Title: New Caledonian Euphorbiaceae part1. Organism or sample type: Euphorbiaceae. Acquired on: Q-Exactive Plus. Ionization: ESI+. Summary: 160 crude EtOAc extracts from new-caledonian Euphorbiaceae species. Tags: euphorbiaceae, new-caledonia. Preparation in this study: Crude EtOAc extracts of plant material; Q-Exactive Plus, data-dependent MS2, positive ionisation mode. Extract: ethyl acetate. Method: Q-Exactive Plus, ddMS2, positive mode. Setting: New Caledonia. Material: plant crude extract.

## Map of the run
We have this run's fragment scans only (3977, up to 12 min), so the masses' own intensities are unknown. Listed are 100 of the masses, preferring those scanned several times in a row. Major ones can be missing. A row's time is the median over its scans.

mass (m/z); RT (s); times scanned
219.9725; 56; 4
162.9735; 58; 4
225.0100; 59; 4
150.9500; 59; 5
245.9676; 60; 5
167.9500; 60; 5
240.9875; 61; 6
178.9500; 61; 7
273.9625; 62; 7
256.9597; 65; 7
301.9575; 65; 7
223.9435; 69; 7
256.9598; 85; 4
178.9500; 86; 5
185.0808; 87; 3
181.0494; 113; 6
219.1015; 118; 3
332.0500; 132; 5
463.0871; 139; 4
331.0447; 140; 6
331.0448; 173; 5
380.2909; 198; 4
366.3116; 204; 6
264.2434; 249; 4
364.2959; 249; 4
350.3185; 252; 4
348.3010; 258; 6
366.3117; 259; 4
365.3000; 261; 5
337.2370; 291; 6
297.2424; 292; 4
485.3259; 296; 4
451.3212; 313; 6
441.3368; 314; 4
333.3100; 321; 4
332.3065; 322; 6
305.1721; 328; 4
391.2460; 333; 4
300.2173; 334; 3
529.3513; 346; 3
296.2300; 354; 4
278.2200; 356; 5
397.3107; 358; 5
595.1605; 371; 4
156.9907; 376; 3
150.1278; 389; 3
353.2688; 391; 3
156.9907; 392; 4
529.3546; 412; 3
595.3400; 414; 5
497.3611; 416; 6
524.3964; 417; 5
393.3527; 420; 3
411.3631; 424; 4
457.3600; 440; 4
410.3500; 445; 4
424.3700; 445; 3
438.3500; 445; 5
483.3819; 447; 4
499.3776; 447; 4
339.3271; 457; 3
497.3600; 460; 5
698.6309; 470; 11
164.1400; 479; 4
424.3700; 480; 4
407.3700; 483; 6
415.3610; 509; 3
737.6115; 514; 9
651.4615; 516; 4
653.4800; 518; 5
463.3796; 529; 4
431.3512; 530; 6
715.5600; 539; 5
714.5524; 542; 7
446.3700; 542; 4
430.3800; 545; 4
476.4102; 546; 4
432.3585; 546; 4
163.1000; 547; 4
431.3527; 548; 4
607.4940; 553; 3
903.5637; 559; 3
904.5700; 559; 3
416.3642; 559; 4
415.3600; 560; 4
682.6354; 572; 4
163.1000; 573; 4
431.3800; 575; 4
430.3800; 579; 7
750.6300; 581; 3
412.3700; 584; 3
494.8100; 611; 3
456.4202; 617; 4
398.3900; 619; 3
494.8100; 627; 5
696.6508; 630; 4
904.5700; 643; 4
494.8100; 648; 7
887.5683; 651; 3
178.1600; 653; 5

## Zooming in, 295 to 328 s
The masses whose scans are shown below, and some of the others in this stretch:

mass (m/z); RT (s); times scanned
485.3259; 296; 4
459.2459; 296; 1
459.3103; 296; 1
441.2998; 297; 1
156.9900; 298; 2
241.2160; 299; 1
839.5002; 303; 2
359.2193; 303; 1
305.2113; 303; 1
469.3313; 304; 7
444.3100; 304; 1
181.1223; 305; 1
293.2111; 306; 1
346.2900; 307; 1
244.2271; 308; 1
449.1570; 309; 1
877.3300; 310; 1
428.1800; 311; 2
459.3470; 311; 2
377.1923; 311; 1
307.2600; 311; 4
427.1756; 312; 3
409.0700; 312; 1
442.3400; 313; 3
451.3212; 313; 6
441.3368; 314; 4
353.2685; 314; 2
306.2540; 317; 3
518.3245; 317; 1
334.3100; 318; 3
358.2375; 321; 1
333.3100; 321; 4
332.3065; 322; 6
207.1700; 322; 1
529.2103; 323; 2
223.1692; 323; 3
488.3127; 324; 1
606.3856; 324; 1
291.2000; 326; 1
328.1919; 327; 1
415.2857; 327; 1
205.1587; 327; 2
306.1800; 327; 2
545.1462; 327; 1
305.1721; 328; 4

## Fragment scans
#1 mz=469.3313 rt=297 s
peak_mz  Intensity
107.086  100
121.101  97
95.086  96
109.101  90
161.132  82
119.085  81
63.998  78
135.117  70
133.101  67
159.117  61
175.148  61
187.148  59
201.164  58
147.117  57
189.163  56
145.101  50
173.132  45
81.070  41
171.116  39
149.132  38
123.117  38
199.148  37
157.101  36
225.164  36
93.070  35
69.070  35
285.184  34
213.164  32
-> [M+H]+ of C30H44O4; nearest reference CC1(C(=O)O)CCC2(C)CCC3(C)C(=C2C1)CC(=O)C1C2(C)CCC(=O)C(C)(C)C2CCC13C, or a close isomer.
Annotated peaks: m/z 69.070 C5H9+; m/z 81.070 C6H9+; m/z 93.070 C7H9+; m/z 95.086 C7H11+; m/z 107.086 C8H11+; m/z 109.101 C8H13+; m/z 119.085 C9H11+; m/z 145.101 C11H13+; m/z 149.132 C11H17+; m/z 157.101 C12H13+; m/z 159.117 C12H15+; m/z 161.132 C12H17+; m/z 171.116 C13H15+; m/z 173.132 C13H17+; m/z 175.148 C13H19+; m/z 187.148 C14H19+; m/z 189.163 C14H21+; m/z 199.148 C15H19+

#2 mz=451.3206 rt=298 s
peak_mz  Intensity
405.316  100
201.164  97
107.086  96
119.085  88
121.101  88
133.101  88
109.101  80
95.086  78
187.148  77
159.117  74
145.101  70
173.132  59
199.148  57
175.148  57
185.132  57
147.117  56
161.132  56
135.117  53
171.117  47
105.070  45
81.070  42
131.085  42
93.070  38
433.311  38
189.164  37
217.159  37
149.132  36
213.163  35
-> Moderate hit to Dysolenticin B, CC(C)=CC1C=C(C2CCC3(C)C4=CCC5C(C)(C)C(=O)CCC5(C)C4CCC23C)C(=O)O1; C30H42O3 as [M+H]+. The formula is firmer than the structure.
Annotated peaks: m/z 107.086 C8H11+; m/z 119.085 C9H11+; m/z 131.085 C10H11+; m/z 145.101 C11H13+; m/z 149.132 C11H17+; m/z 159.117 C12H15+; m/z 161.132 C12H17+; m/z 171.117 C13H15+; m/z 173.132 C13H17+; m/z 175.148 C13H19+; m/z 185.132 C14H17+; m/z 187.148 C14H19+; m/z 189.164 C14H21+; m/z 199.148 C15H19+; m/z 201.164 C15H21+; m/z 213.163 C16H21+; m/z 217.159 C15H21O+; m/z 405.316 C29H41O+ loss of CH2O2; m/z 433.311 C30H41O2+ loss of H2O

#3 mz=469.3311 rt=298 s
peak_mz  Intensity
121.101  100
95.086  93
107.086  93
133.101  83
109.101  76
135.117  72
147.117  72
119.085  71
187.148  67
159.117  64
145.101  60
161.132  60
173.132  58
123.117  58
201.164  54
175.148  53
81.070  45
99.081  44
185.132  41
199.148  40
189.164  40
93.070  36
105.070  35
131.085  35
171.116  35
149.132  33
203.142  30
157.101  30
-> [M+H]+ of C30H44O4; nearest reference C12C(=O)CC3=C4CC(C)(C(=O)O)CCC4(C)CCC3(C)C1(C)CCC1C(C)(C)C(=O)CCC12C, or a close isomer.
Annotated peaks: m/z 81.070 C6H9+; m/z 93.070 C7H9+; m/z 95.086 C7H11+; m/z 105.070 C8H9+; m/z 107.086 C8H11+; m/z 109.101 C8H13+; m/z 119.085 C9H11+; m/z 131.085 C10H11+; m/z 145.101 C11H13+; m/z 149.132 C11H17+; m/z 157.101 C12H13+; m/z 159.117 C12H15+; m/z 161.132 C12H17+; m/z 171.116 C13H15+; m/z 173.132 C13H17+; m/z 175.148 C13H19+; m/z 187.148 C14H19+; m/z 189.164 C14H21+; m/z 199.148 C15H19+

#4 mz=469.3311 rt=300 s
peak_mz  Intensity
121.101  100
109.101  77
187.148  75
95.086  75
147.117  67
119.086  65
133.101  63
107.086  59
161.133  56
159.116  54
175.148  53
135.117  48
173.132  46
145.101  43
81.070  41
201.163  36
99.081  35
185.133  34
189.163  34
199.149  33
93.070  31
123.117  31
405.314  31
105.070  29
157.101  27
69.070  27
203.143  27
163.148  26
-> Level 3: C30H44O4 | [M+H]+ | CC1(C(=O)O)CCC2(C)CCC3(C)C(=C2C1)CC(=O)C1C2(C)CCC(=O)C(C)(C)C2CCC13C or isomer.
Annotated peaks: m/z 69.070 C5H9+; m/z 81.070 C6H9+; m/z 93.070 C7H9+; m/z 95.086 C7H11+; m/z 105.070 C8H9+; m/z 107.086 C8H11+; m/z 109.101 C8H13+; m/z 119.086 C9H11+; m/z 145.101 C11H13+; m/z 157.101 C12H13+; m/z 159.116 C12H15+; m/z 161.133 C12H17+; m/z 163.148 C12H19+; m/z 173.132 C13H17+; m/z 175.148 C13H19+; m/z 187.148 C14H19+; m/z 189.163 C14H21+; m/z 199.149 C15H19+

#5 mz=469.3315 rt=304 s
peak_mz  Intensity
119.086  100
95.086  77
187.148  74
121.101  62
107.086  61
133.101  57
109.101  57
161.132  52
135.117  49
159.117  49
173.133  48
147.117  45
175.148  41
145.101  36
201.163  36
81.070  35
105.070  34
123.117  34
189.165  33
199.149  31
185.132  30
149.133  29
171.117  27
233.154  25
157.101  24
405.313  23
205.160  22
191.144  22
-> Level 3: C30H44O4 | [M+H]+ | CC1(C(=O)O)CCC2(C)CCC3(C)C(=C2C1)CC(=O)C1C2(C)CCC(=O)C(C)(C)C2CCC13C or isomer.
Annotated peaks: m/z 81.070 C6H9+; m/z 95.086 C7H11+; m/z 105.070 C8H9+; m/z 107.086 C8H11+; m/z 109.101 C8H13+; m/z 119.086 C9H11+; m/z 145.101 C11H13+; m/z 149.133 C11H17+; m/z 157.101 C12H13+; m/z 159.117 C12H15+; m/z 161.132 C12H17+; m/z 171.117 C13H15+; m/z 173.133 C13H17+; m/z 175.148 C13H19+; m/z 187.148 C14H19+; m/z 189.165 C14H21+; m/z 199.149 C15H19+

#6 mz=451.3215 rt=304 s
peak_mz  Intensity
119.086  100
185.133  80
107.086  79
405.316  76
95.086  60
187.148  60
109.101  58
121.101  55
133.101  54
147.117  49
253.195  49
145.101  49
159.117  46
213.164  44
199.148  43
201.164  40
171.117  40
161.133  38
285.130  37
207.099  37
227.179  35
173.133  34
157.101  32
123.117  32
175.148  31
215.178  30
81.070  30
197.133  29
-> [M+H]+ of C30H42O3. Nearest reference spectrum Dysolenticin B, CC(C)=CC1C=C(C2CCC3(C)C4=CCC5C(C)(C)C(=O)CCC5(C)C4CCC23C)C(=O)O1; the fit is partial, so an isomer is as likely.
Annotated peaks: m/z 107.086 C8H11+; m/z 119.086 C9H11+; m/z 145.101 C11H13+; m/z 157.101 C12H13+; m/z 159.117 C12H15+; m/z 161.133 C12H17+; m/z 171.117 C13H15+; m/z 173.133 C13H17+; m/z 175.148 C13H19+; m/z 185.133 C14H17+; m/z 187.148 C14H19+; m/z 197.133 C15H17+; m/z 199.148 C15H19+; m/z 201.164 C15H21+; m/z 213.164 C16H21+; m/z 227.179 C17H23+; m/z 253.195 C19H25+ loss of C11H18O3; m/z 405.316 C29H41O+ loss of CH2O2

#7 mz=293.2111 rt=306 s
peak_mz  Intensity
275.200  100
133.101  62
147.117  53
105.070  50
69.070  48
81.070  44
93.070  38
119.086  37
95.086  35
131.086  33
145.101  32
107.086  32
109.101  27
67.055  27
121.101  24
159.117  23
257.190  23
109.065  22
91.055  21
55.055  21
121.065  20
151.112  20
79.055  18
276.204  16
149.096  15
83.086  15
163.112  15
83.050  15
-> Lipid FA 18:2;O3 (C18H32O5, [M+H-2H2O]+), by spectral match.
Annotated peaks: m/z 55.055 C4H7+; m/z 67.055 C5H7+; m/z 69.070 C5H9+; m/z 79.055 C6H7+; m/z 81.070 C6H9+; m/z 83.086 C6H11+; m/z 91.055 C7H7+; m/z 93.070 C7H9+; m/z 95.086 C7H11+ loss of C11H18O3; m/z 105.070 C8H9+ loss of C10H20O3; m/z 107.086 C8H11+ loss of C10H18O3; m/z 109.065 C7H9O+ loss of C11H20O2; m/z 109.101 C8H13+ loss of C10H16O3; m/z 119.086 C9H11+ loss of C9H18O3; m/z 121.065 C8H9O+ loss of C10H20O2; m/z 131.086 C10H11+ loss of C8H18O3; m/z 145.101 C11H13+ loss of C7H16O3; m/z 149.096 C10H13O+ loss of C8H16O2; m/z 151.112 C10H15O+ loss of C8H14O2; m/z 159.117 C12H15+ loss of C6H14O3; m/z 163.112 C11H15O+ loss of C7H14O2; m/z 257.190 C18H25O+ loss of 2 H2O; m/z 275.200 C18H27O2+ loss of H2O

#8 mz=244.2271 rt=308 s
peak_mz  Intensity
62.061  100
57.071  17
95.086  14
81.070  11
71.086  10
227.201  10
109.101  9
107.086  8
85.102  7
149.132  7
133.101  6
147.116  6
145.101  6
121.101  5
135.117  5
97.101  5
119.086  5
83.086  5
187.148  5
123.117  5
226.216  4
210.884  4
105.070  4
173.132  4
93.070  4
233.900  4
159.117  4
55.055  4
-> Lipid: NAE 12:0 (C14H29NO2, [M+H]+).
Annotated peaks: m/z 57.071 C4H9+ loss of C10H21NO2; m/z 62.061 C2H8NO+ loss of C12H22O; m/z 71.086 C5H11+ loss of C9H19NO2; m/z 81.070 C6H9+; m/z 83.086 C6H11+ loss of C8H19NO2; m/z 85.102 C6H13+ loss of C8H17NO2; m/z 95.086 C7H11+; m/z 97.101 C7H13+ loss of C7H17NO2; m/z 105.070 C8H9+; m/z 107.086 C8H11+; m/z 109.101 C8H13+; m/z 119.086 C9H11+; m/z 149.132 C11H17+; m/z 226.216 C14H28NO+ loss of H2O; m/z 227.201 C14H27O2+ loss of NH3

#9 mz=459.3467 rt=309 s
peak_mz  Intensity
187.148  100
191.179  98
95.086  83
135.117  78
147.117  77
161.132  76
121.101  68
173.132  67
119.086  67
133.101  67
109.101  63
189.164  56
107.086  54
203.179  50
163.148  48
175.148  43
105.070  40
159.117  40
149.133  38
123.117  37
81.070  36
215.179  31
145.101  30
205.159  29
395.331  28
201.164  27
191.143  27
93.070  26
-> Formula C29H46O4, ion [M+H]+. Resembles Platanic acid (CC(=O)C1CCC2(C(=O)O)CCC3(C)C(CCC4C5(C)CCC(O)C(C)(C)C5CCC43C)C12) but not peak for peak; possibly an isomer.
Annotated peaks: m/z 81.070 C6H9+; m/z 93.070 C7H9+; m/z 95.086 C7H11+; m/z 105.070 C8H9+; m/z 107.086 C8H11+; m/z 109.101 C8H13+; m/z 119.086 C9H11+; m/z 145.101 C11H13+; m/z 149.133 C11H17+; m/z 159.117 C12H15+; m/z 161.132 C12H17+; m/z 163.148 C12H19+; m/z 173.132 C13H17+; m/z 175.148 C13H19+; m/z 187.148 C14H19+; m/z 189.164 C14H21+; m/z 191.143 C13H19O+; m/z 191.179 C14H23+; m/z 201.164 C15H21+; m/z 203.179 C15H23+; m/z 205.159 C14H21O+; m/z 215.179 C16H23+; m/z 395.331 C28H43O+ loss of CH2O2 + H2O

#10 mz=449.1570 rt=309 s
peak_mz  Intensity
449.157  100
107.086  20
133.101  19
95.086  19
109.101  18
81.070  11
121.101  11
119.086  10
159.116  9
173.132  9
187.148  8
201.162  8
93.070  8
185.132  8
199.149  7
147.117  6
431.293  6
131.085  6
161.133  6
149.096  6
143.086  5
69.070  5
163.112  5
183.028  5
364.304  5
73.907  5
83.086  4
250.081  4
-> Small ions: 173.132 C13H17+, 161.133 C12H17+, 143.086 C11H11+, 131.085 C10H11+, 119.086 C9H11+, 109.101 C8H13+, 107.086 C8H11+, 95.086 C7H11+, 93.070 C7H9+, 83.086 C6H11+, 81.070 C6H9+, 69.070 C5H9+.

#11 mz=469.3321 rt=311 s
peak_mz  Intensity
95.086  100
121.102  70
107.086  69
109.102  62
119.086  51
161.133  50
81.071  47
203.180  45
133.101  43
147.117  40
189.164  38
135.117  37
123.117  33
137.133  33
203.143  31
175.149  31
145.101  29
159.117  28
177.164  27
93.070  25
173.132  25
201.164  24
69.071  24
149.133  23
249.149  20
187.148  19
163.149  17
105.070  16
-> [M+H]+ of C30H44O4; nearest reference C1CC2(C)C(CCC3(C)C2C(=O)CC2=C4CC(C)(C(=O)O)CCC4(C)CCC23C)C(C)(C)C1=O, or a close isomer.
Annotated peaks: m/z 69.071 C5H9+; m/z 81.071 C6H9+; m/z 93.070 C7H9+; m/z 95.086 C7H11+; m/z 105.070 C8H9+; m/z 107.086 C8H11+; m/z 109.102 C8H13+; m/z 119.086 C9H11+; m/z 145.101 C11H13+; m/z 149.133 C11H17+; m/z 159.117 C12H15+; m/z 161.133 C12H17+; m/z 163.149 C12H19+; m/z 173.132 C13H17+; m/z 175.149 C13H19+; m/z 177.164 C13H21+; m/z 187.148 C14H19+; m/z 189.164 C14H21+

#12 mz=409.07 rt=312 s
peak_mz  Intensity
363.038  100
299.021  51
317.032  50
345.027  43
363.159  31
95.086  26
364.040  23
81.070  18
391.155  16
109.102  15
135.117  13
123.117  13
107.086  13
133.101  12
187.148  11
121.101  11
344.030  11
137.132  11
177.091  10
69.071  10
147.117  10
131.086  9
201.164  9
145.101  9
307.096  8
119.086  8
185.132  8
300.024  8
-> Small ions: 145.101 C11H13+, 137.132 C10H17+, 131.086 C10H11+, 119.086 C9H11+, 109.102 C8H13+, 107.086 C8H11+, 95.086 C7H11+, 81.070 C6H9+, 69.071 C5H9+.

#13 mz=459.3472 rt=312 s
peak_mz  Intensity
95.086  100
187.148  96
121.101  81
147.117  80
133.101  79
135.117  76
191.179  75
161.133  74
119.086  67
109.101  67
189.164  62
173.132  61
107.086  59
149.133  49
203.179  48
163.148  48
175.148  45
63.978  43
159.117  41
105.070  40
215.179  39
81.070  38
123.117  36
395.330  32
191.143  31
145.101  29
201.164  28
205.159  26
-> Level 2: Platanic acid | C29H46O4 | [M+H]+ | CC(=O)C1CCC2(C(=O)O)CCC3(C)C(CCC4C5(C)CCC(O)C(C)(C)C5CCC43C)C12.
Annotated peaks: m/z 81.070 C6H9+; m/z 95.086 C7H11+; m/z 105.070 C8H9+; m/z 107.086 C8H11+; m/z 109.101 C8H13+; m/z 119.086 C9H11+; m/z 145.101 C11H13+; m/z 149.133 C11H17+; m/z 159.117 C12H15+; m/z 161.133 C12H17+; m/z 163.148 C12H19+; m/z 173.132 C13H17+; m/z 175.148 C13H19+; m/z 187.148 C14H19+; m/z 189.164 C14H21+; m/z 191.143 C13H19O+; m/z 191.179 C14H23+; m/z 201.164 C15H21+; m/z 203.179 C15H23+; m/z 205.159 C14H21O+; m/z 395.330 C28H43O+ loss of CH2O2 + H2O

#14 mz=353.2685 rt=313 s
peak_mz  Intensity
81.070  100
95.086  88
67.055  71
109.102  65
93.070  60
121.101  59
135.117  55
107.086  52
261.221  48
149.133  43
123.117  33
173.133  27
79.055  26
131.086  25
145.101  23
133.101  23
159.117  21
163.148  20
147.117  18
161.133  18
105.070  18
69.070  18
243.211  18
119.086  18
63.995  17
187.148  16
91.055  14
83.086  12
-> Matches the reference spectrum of MG 18:3: C21H36O4, ion [M+H]+.
Annotated peaks: m/z 67.055 C5H7+; m/z 69.070 C5H9+; m/z 79.055 C6H7+; m/z 81.070 C6H9+; m/z 83.086 C6H11+; m/z 91.055 C7H7+; m/z 93.070 C7H9+; m/z 95.086 C7H11+; m/z 105.070 C8H9+; m/z 107.086 C8H11+; m/z 109.102 C8H13+; m/z 119.086 C9H11+; m/z 131.086 C10H11+; m/z 145.101 C11H13+; m/z 149.133 C11H17+; m/z 159.117 C12H15+; m/z 161.133 C12H17+ loss of C9H20O4; m/z 163.148 C12H19+ loss of C9H18O4; m/z 173.133 C13H17+; m/z 187.148 C14H19+; m/z 243.211 C18H27+; m/z 261.221 C18H29O+ loss of C3H8O3

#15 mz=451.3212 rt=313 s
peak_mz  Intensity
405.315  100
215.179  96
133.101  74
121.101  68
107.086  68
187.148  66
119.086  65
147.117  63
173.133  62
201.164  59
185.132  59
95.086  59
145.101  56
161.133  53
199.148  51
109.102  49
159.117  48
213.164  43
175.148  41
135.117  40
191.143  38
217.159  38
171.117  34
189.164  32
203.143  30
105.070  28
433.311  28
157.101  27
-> Tentative: Dysolenticin B (C30H42O3, [M+H]+), CC(C)=CC1C=C(C2CCC3(C)C4=CCC5C(C)(C)C(=O)CCC5(C)C4CCC23C)C(=O)O1, or a close isomer.
Annotated peaks: m/z 107.086 C8H11+; m/z 119.086 C9H11+; m/z 145.101 C11H13+; m/z 157.101 C12H13+; m/z 159.117 C12H15+; m/z 161.133 C12H17+; m/z 171.117 C13H15+; m/z 173.133 C13H17+; m/z 175.148 C13H19+; m/z 185.132 C14H17+; m/z 187.148 C14H19+; m/z 189.164 C14H21+; m/z 199.148 C15H19+; m/z 201.164 C15H21+; m/z 213.164 C16H21+; m/z 215.179 C16H23+; m/z 217.159 C15H21O+; m/z 405.315 C29H41O+ loss of CH2O2; m/z 433.311 C30H41O2+ loss of H2O

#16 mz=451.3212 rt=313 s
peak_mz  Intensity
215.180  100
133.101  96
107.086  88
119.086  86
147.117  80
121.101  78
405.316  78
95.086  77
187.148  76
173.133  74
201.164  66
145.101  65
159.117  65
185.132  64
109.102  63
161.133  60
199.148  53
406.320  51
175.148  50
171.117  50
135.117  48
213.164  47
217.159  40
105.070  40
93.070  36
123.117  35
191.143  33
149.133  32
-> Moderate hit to Dysolenticin B, CC(C)=CC1C=C(C2CCC3(C)C4=CCC5C(C)(C)C(=O)CCC5(C)C4CCC23C)C(=O)O1; C30H42O3 as [M+H]+. The formula is firmer than the structure.
Annotated peaks: m/z 107.086 C8H11+; m/z 119.086 C9H11+; m/z 145.101 C11H13+; m/z 149.133 C11H17+; m/z 159.117 C12H15+; m/z 161.133 C12H17+; m/z 171.117 C13H15+; m/z 173.133 C13H17+; m/z 175.148 C13H19+; m/z 185.132 C14H17+; m/z 187.148 C14H19+; m/z 199.148 C15H19+; m/z 201.164 C15H21+; m/z 213.164 C16H21+; m/z 215.180 C16H23+; m/z 217.159 C15H21O+; m/z 405.316 C29H41O+ loss of CH2O2

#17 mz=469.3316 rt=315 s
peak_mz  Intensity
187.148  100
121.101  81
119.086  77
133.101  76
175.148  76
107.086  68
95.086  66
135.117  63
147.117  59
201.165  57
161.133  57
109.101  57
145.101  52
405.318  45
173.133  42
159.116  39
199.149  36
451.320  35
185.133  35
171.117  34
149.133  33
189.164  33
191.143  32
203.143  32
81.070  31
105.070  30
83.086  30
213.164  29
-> Level 3: C30H44O4 | [M+H]+ | C1(=O)CCC2(C)C(CCC3(C)C2C(=O)CC2=C4CC(C)(C(=O)O)CCC4(C)CCC23C)C1(C)C or isomer.
Annotated peaks: m/z 81.070 C6H9+; m/z 95.086 C7H11+; m/z 105.070 C8H9+; m/z 107.086 C8H11+; m/z 109.101 C8H13+; m/z 119.086 C9H11+; m/z 145.101 C11H13+; m/z 149.133 C11H17+; m/z 159.116 C12H15+; m/z 161.133 C12H17+; m/z 171.117 C13H15+; m/z 173.133 C13H17+; m/z 175.148 C13H19+; m/z 187.148 C14H19+; m/z 189.164 C14H21+; m/z 199.149 C15H19+; m/z 451.320 C30H43O3+ loss of H2O

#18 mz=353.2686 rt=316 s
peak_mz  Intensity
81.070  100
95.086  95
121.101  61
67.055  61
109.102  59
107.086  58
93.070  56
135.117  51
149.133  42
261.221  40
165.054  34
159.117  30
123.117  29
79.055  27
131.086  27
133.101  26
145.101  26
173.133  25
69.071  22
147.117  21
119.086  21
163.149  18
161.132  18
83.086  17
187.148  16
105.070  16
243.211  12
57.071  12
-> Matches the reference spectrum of MG 18:3: C21H36O4, ion [M+H]+.
Annotated peaks: m/z 57.071 C4H9+; m/z 67.055 C5H7+; m/z 69.071 C5H9+; m/z 79.055 C6H7+; m/z 81.070 C6H9+; m/z 83.086 C6H11+; m/z 93.070 C7H9+; m/z 95.086 C7H11+; m/z 105.070 C8H9+; m/z 107.086 C8H11+; m/z 109.102 C8H13+; m/z 119.086 C9H11+; m/z 131.086 C10H11+; m/z 145.101 C11H13+; m/z 149.133 C11H17+; m/z 159.117 C12H15+; m/z 161.132 C12H17+ loss of C9H20O4; m/z 163.149 C12H19+ loss of C9H18O4; m/z 173.133 C13H17+; m/z 187.148 C14H19+; m/z 243.211 C18H27+; m/z 261.221 C18H29O+ loss of C3H8O3

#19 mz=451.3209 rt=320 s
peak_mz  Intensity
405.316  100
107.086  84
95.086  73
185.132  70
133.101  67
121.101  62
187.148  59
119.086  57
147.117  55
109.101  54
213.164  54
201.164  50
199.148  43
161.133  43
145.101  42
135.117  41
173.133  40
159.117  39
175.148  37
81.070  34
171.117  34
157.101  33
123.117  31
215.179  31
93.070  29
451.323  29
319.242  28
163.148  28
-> C30H42O3, [M+H]+: Dysolenticin B or an isomer (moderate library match). CC(C)=CC1C=C(C2CCC3(C)C4=CCC5C(C)(C)C(=O)CCC5(C)C4CCC23C)C(=O)O1.
Annotated peaks: m/z 107.086 C8H11+; m/z 119.086 C9H11+; m/z 145.101 C11H13+; m/z 157.101 C12H13+; m/z 159.117 C12H15+; m/z 161.133 C12H17+; m/z 163.148 C12H19+; m/z 171.117 C13H15+; m/z 173.133 C13H17+; m/z 175.148 C13H19+; m/z 185.132 C14H17+; m/z 187.148 C14H19+; m/z 199.148 C15H19+; m/z 201.164 C15H21+; m/z 213.164 C16H21+; m/z 215.179 C16H23+; m/z 405.316 C29H41O+ loss of CH2O2; m/z 451.323 C30H43O3+ precursor

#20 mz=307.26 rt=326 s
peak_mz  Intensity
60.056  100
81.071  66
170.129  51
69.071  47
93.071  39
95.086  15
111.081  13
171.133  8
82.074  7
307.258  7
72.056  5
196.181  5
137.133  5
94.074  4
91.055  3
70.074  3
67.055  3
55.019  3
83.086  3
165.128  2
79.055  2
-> Small ions: 95.086 C7H11+, 93.071 C7H9+, 81.071 C6H9+, 69.071 C5H9+.

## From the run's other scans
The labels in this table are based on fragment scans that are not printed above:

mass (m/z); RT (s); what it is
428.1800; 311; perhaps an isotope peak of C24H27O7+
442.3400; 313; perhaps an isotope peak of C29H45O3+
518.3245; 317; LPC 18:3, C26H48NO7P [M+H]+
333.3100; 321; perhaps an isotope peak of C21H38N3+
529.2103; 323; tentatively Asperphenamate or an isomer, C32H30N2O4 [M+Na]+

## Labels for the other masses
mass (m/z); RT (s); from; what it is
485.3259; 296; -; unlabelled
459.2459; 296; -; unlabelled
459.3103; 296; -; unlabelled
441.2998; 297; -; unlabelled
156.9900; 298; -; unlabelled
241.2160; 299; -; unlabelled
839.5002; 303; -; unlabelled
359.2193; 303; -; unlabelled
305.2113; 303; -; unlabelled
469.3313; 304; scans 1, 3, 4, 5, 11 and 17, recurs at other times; tentatively CC1(C(=O)O)CCC2(C)CCC3(C)C(=C2C1)CC(=O)C1C2(C)CCC(=O)C(C)(C)C2CCC13C or an isomer, C30H44O4 [M+H]+ (perhaps background, or a peak's tail)
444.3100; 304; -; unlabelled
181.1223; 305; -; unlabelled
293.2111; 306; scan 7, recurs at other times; putatively FA 18:2;O3, C18H32O5 [M+H-2H2O]+ (perhaps background, or a peak's tail)
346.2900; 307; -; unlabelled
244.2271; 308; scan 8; NAE 12:0, C14H29NO2 [M+H]+
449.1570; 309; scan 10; unlabelled
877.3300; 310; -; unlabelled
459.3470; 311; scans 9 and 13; putatively Platanic acid, C29H46O4 [M+H]+
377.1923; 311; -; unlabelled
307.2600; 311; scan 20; unlabelled
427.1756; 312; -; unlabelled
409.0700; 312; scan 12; unlabelled
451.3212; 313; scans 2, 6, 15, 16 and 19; tentatively Dysolenticin B or an isomer, C30H42O3 [M+H]+
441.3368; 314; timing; probably [M+H-H2O]+ of the molecule that gives 459.3470 (putatively Platanic acid)
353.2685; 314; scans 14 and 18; putatively MG 18:3, C21H36O4 [M+H]+
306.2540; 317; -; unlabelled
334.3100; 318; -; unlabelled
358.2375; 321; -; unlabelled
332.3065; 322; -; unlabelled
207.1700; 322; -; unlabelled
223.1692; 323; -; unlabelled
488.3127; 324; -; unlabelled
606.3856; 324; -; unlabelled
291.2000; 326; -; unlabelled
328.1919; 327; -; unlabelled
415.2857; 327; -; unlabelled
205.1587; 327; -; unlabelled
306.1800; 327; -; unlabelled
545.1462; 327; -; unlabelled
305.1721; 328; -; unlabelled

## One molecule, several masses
- At 311 s, 2 masses probably come from one molecule, putatively Platanic acid (C29H46O4): 459.3470 [M+H]+ and 441.3368 [M+H-H2O]+.